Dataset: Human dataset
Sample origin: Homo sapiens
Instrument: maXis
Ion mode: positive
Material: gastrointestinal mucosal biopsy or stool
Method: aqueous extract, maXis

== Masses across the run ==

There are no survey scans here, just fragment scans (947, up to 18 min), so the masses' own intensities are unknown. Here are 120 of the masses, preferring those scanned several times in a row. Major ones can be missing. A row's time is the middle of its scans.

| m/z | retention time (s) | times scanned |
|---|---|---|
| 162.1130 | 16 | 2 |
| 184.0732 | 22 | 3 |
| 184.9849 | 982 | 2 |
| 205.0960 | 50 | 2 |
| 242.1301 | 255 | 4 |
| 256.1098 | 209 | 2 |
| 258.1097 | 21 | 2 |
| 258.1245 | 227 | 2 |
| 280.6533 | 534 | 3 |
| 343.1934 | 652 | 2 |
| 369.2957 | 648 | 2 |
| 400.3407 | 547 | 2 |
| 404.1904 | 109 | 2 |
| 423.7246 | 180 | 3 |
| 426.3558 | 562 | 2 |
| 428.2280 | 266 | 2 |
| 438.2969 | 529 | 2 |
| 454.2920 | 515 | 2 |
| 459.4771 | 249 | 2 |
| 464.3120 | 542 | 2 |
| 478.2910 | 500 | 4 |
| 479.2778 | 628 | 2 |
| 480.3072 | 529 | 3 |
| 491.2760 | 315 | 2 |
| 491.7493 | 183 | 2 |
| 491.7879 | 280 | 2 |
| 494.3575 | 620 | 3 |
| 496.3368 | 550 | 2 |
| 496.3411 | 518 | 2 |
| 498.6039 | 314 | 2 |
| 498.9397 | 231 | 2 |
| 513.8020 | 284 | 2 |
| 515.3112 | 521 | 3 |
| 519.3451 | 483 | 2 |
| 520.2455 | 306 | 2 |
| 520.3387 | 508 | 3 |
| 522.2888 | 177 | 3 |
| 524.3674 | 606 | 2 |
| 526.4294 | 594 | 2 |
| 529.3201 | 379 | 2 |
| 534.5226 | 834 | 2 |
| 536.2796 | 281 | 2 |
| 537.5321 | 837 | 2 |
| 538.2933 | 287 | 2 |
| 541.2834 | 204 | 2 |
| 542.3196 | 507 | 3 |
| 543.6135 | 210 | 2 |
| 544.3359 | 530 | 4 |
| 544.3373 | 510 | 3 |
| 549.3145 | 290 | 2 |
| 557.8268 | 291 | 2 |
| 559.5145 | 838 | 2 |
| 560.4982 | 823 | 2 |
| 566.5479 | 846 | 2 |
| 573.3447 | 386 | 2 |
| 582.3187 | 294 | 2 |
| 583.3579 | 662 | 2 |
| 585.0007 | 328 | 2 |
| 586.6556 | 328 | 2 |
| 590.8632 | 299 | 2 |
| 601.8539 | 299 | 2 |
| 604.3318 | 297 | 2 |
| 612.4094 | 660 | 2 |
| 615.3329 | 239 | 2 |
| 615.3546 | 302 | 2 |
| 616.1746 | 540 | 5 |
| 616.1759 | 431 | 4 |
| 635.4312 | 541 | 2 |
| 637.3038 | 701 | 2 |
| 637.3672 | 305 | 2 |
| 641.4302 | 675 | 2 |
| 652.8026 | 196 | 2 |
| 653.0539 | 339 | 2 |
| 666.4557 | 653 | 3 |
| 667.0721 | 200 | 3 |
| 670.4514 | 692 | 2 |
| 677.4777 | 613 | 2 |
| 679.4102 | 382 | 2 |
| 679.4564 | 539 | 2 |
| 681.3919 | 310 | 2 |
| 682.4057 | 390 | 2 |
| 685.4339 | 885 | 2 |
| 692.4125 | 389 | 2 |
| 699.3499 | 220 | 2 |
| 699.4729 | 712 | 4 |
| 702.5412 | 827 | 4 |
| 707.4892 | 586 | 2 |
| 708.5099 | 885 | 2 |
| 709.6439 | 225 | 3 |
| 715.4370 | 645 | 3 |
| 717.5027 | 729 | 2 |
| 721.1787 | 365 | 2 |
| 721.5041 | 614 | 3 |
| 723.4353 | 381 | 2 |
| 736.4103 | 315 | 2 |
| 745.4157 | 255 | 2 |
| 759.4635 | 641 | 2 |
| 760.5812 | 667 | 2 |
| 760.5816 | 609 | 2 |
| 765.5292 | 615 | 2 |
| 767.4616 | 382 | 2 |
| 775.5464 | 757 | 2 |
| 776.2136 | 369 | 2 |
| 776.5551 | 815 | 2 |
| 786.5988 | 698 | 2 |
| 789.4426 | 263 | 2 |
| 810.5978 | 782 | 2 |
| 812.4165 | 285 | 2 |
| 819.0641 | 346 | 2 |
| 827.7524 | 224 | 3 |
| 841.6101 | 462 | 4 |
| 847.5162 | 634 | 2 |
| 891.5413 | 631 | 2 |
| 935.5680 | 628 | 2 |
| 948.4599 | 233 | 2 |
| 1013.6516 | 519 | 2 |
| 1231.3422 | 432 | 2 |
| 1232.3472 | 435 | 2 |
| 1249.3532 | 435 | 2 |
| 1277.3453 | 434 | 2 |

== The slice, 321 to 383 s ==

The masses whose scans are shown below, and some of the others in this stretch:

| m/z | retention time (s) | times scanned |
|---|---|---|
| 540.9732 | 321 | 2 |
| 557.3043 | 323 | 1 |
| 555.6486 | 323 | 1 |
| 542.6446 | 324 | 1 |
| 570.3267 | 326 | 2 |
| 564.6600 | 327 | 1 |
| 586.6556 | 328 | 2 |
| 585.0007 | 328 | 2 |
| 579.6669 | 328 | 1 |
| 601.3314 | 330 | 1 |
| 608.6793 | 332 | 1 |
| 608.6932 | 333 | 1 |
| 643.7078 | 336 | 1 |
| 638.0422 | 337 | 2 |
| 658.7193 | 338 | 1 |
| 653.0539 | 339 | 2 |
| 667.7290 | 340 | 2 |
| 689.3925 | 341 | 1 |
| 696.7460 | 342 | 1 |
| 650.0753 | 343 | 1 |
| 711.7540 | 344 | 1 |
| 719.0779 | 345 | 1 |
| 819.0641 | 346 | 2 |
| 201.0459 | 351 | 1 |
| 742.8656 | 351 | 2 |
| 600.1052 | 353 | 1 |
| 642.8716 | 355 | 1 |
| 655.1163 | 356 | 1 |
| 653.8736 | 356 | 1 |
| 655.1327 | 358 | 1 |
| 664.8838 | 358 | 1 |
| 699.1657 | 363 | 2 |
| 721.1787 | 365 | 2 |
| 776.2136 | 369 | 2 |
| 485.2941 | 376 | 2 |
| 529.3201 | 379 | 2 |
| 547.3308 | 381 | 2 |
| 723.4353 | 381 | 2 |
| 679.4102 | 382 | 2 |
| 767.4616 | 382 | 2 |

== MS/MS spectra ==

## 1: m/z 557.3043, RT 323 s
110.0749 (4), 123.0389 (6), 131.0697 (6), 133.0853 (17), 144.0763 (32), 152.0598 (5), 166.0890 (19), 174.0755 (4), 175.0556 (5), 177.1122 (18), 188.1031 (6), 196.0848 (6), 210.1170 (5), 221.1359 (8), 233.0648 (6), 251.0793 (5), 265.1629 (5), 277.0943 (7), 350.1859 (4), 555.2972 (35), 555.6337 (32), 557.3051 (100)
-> Tentative composition C30H46NaO8+.

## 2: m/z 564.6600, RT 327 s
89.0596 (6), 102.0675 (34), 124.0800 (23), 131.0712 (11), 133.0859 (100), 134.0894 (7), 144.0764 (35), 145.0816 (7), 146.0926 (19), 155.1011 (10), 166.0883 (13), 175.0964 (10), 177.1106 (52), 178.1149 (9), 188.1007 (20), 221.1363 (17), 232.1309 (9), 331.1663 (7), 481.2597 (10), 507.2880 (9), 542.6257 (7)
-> By mass alone: 144.0764 C5H10N3O2+, 89.0596 C4H9O2+.

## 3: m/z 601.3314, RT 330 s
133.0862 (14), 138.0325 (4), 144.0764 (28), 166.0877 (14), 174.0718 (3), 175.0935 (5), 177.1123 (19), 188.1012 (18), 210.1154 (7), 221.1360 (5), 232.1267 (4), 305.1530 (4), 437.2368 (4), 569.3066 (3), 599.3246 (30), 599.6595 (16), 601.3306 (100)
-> Precursor loses CH4O to 569.3066. By mass alone: 144.0764 C5H10N3O2+.

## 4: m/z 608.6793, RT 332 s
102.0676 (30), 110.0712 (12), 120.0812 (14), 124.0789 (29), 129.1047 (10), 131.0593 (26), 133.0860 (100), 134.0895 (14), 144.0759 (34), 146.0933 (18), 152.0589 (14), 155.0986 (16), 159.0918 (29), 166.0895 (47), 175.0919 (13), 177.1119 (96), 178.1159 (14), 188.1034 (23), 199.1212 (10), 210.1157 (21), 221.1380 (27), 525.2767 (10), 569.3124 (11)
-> By mass alone: 159.0918 C10H11N2+, 144.0759 C5H10N3O2+, 120.0812 C8H10N+. Commonly read as 159.0918 (tryptophan immonium), though other structures fit.

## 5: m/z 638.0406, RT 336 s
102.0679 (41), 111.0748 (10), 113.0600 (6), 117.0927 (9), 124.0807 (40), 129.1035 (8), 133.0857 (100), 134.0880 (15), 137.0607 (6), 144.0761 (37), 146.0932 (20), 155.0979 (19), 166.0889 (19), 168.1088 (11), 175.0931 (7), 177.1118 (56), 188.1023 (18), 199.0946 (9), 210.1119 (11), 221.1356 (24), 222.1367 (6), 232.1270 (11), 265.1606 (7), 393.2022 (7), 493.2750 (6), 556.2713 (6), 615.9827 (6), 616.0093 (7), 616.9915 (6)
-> By mass alone: 144.0761 C5H10N3O2+, 129.1035 C6H13N2O+, 117.0927 C6H13O2+.

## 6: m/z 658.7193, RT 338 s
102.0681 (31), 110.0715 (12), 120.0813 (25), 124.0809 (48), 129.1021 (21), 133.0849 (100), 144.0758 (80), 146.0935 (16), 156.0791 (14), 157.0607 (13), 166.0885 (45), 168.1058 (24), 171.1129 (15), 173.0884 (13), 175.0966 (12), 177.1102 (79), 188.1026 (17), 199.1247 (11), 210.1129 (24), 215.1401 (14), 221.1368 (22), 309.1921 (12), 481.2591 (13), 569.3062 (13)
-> By mass alone: 144.0758 C5H10N3O2+, 120.0813 C8H10N+. Commonly read as 120.0813 (phenylalanine immonium), though other structures fit.

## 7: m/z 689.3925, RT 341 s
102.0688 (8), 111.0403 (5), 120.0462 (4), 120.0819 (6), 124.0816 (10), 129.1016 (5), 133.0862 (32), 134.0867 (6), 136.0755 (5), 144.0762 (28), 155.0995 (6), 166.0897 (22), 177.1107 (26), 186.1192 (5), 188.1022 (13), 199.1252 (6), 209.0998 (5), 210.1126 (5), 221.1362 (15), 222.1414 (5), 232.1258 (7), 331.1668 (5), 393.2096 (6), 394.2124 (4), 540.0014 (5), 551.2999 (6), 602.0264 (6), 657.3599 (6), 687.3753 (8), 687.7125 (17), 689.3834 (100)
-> By mass alone: 144.0762 C5H10N3O2+, 120.0819 C8H10N+. Commonly read as 120.0819 (phenylalanine immonium), though other structures fit.

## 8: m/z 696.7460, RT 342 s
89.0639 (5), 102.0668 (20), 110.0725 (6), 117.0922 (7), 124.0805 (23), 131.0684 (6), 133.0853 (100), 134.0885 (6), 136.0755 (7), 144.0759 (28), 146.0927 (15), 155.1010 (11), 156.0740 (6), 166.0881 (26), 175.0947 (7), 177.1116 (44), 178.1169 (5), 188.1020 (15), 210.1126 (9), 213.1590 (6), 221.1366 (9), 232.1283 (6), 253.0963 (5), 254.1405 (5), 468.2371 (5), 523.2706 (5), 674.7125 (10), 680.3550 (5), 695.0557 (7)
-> By mass alone: 144.0759 C5H10N3O2+, 117.0922 C6H13O2+.

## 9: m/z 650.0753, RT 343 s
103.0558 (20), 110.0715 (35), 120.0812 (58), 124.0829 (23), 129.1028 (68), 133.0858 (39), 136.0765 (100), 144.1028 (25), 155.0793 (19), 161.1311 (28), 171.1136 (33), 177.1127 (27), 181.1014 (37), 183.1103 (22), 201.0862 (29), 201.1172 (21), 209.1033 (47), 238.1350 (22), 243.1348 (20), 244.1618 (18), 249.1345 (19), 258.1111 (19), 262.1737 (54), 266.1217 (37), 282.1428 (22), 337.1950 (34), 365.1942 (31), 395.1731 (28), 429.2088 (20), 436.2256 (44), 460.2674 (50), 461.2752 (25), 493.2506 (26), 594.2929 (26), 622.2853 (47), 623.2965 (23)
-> By mass alone: 120.0812 C8H10N+, 103.0558 C8H7+. Commonly read as 120.0812 (phenylalanine immonium), though other structures fit.

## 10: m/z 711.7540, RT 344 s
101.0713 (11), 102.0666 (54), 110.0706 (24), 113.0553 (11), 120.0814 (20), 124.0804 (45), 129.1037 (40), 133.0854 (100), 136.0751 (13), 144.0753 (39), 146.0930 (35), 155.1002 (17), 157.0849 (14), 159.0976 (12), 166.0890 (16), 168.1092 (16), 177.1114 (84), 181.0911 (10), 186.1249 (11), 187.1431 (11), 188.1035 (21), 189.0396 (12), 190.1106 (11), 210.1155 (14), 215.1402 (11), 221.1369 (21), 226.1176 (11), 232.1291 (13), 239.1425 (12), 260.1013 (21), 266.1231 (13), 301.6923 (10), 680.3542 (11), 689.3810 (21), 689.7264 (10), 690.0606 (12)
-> By mass alone: 129.1037 C6H13N2O+, 120.0814 C8H10N+, 101.0713 C4H9N2O+. Commonly read as 120.0814 (phenylalanine immonium), though other structures fit.

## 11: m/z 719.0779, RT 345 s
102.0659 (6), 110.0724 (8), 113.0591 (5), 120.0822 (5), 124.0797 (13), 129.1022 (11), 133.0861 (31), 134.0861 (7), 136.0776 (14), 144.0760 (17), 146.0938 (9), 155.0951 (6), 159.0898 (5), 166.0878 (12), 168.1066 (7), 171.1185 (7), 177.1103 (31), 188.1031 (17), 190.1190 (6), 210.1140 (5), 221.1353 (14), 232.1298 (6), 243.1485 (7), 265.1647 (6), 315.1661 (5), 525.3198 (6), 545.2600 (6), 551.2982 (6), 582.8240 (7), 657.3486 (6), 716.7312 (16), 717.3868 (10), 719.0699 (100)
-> By mass alone: 144.0760 C5H10N3O2+, 120.0822 C8H10N+. Commonly read as 120.0822 (phenylalanine immonium), though other structures fit.

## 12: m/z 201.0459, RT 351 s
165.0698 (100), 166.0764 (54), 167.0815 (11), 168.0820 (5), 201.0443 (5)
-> Ion formula C13H10Cl+; adduct and structure open. This scan alone may not settle the call.
Ranked candidates for C13H11ClO [M+H-H2O]+:
- 4-Chlorobenzhydrol, OC(c1ccccc1)c1ccc(Cl)cc1: 37%
- (2-chlorophenyl)(phenyl)methanol, OC(c1ccccc1)c1ccccc1Cl: 20%
- not listed: 43%
Annotated peaks:
- 165.0698 C13H9+ (loss of HCl)

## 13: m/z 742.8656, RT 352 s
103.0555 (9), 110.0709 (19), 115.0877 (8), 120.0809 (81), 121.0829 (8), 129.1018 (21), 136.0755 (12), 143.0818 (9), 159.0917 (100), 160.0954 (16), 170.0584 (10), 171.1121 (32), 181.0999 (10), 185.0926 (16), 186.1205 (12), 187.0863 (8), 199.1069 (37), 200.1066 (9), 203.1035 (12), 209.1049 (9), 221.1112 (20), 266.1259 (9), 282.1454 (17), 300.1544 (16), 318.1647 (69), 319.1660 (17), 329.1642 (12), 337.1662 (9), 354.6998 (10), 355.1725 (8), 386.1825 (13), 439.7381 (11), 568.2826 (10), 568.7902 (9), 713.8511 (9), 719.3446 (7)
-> By mass alone: 120.0809 C8H10N+, 115.0877 C5H11N2O+, 103.0555 C8H7+. Commonly read as 120.0809 (phenylalanine immonium), though other structures fit.

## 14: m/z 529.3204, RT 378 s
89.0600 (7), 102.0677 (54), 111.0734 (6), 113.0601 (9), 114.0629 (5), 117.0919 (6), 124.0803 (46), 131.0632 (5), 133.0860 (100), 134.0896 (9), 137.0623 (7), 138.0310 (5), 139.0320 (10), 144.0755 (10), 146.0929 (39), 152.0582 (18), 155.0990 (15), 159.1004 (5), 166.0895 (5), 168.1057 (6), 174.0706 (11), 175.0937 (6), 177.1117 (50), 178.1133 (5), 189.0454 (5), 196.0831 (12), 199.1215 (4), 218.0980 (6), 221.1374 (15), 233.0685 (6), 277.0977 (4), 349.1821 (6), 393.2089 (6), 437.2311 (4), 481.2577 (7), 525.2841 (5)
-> Tentative composition C24H49O12+. Another ion of the same compound would help confirm this.
Annotated peaks:
- 89.0600 C4H9O2+
- 113.0601 C6H9O2+
- 117.0919 C6H13O2+
- 133.0860 C6H13O3+
- 177.1117 C8H17O4+
- 221.1374 C10H21O5+

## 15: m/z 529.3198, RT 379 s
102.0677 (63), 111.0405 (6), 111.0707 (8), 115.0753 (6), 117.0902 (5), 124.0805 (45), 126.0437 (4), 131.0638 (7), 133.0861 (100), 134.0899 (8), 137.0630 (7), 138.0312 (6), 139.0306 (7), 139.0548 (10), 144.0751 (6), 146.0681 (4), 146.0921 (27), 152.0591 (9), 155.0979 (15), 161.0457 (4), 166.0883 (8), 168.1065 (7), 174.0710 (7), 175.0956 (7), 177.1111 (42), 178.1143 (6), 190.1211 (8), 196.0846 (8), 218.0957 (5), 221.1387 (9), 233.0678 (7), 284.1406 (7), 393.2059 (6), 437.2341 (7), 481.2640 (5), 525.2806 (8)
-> Tentative composition C24H49O12+. Another ion of the same compound would help confirm this.
Annotated peaks:
- 115.0753 C6H11O2+
- 117.0902 C6H13O2+
- 133.0861 C6H13O3+
- 139.0548 C11H7+
- 161.0457 C6H9O5+
- 175.0956 C8H15O4+
- 177.1111 C8H17O4+
- 221.1387 C10H21O5+
- 233.0678 C9H13O7+
- 481.2640 C22H41O11+

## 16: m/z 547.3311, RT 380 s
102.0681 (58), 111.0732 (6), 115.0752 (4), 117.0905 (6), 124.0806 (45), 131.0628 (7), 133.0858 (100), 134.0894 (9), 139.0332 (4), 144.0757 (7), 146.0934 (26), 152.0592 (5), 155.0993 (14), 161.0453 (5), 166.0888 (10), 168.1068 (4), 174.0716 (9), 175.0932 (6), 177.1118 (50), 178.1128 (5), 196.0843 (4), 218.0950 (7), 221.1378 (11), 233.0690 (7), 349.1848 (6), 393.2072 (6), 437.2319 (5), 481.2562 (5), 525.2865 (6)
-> [M+H]+ of C24H50O13; best candidate, uncertain: dodecaethylene glycol, OCCOCCOCCOCCOCCOCCOCCOCCOCCOCCOCCOCCO.
Ranked candidates for C24H50O13 [M+H]+:
- dodecaethylene glycol, OCCOCCOCCOCCOCCOCCOCCOCCOCCOCCOCCOCCO: 67%
- not listed: 33%
Annotated peaks:
- 115.0752 C6H11O2+
- 117.0905 C6H13O2+
- 133.0858 C6H13O3+
- 161.0453 C6H9O5+
- 177.1118 C8H17O4+
- 221.1378 C10H21O5+

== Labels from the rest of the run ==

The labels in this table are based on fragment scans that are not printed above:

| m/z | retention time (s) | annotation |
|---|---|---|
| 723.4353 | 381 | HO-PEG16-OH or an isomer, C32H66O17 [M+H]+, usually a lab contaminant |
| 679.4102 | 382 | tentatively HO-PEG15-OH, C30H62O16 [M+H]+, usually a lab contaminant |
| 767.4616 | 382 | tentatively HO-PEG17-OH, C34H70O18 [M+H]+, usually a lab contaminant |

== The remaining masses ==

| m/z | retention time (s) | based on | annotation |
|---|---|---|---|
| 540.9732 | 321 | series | likely an ethoxylated polymer, one of a series 44.026 Da apart in neutral mass |
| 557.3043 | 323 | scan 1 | tentatively C30H46NaO8+, in a PEG-type series, so probably a contaminant |
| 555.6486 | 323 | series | likely an ethoxylated polymer, one of a series 44.026 Da apart in neutral mass |
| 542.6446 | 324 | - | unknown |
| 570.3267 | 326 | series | likely an ethoxylated polymer, one of a series 44.026 Da apart in neutral mass |
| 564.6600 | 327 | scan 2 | unknown |
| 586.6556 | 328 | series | likely an ethoxylated polymer, one of a series 44.026 Da apart in neutral mass |
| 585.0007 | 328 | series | likely an ethoxylated polymer, one of a series 44.026 Da apart in neutral mass |
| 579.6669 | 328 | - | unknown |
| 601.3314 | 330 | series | likely an ethoxylated polymer, one of a series 44.026 Da apart in neutral mass |
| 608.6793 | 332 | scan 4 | unknown |
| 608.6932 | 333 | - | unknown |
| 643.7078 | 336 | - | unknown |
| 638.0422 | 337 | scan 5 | unknown |
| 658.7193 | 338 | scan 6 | unknown |
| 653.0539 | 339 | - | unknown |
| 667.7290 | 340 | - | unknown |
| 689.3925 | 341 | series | likely an ethoxylated polymer, one of a series 44.026 Da apart in neutral mass |
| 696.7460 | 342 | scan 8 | unknown |
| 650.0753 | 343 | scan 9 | unknown |
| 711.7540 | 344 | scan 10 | unknown |
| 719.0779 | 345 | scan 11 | unknown |
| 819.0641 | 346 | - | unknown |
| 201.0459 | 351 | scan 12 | probably C13H10Cl+ |
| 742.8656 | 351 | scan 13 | unknown |
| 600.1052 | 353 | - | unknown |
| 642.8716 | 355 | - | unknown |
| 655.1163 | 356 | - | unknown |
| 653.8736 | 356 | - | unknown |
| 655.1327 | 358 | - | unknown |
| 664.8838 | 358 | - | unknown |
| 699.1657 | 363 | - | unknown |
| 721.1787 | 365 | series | likely an ethoxylated polymer, one of a series 44.026 Da apart in neutral mass |
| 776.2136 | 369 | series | likely an ethoxylated polymer, one of a series 44.026 Da apart in neutral mass |
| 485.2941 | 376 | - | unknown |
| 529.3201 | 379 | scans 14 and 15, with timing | probably [M+H-H2O]+ of the molecule that gives 547.3308 (tentatively dodecaethylene glycol), usually a lab contaminant |
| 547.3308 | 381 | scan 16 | tentatively dodecaethylene glycol, C24H50O13 [M+H]+, usually a lab contaminant |

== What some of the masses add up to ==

- At 381 s, 2 masses probably come from one molecule, tentatively dodecaethylene glycol (C24H50O13), usually a lab contaminant: 547.3308 [M+H]+ and 529.3201 [M+H-H2O]+.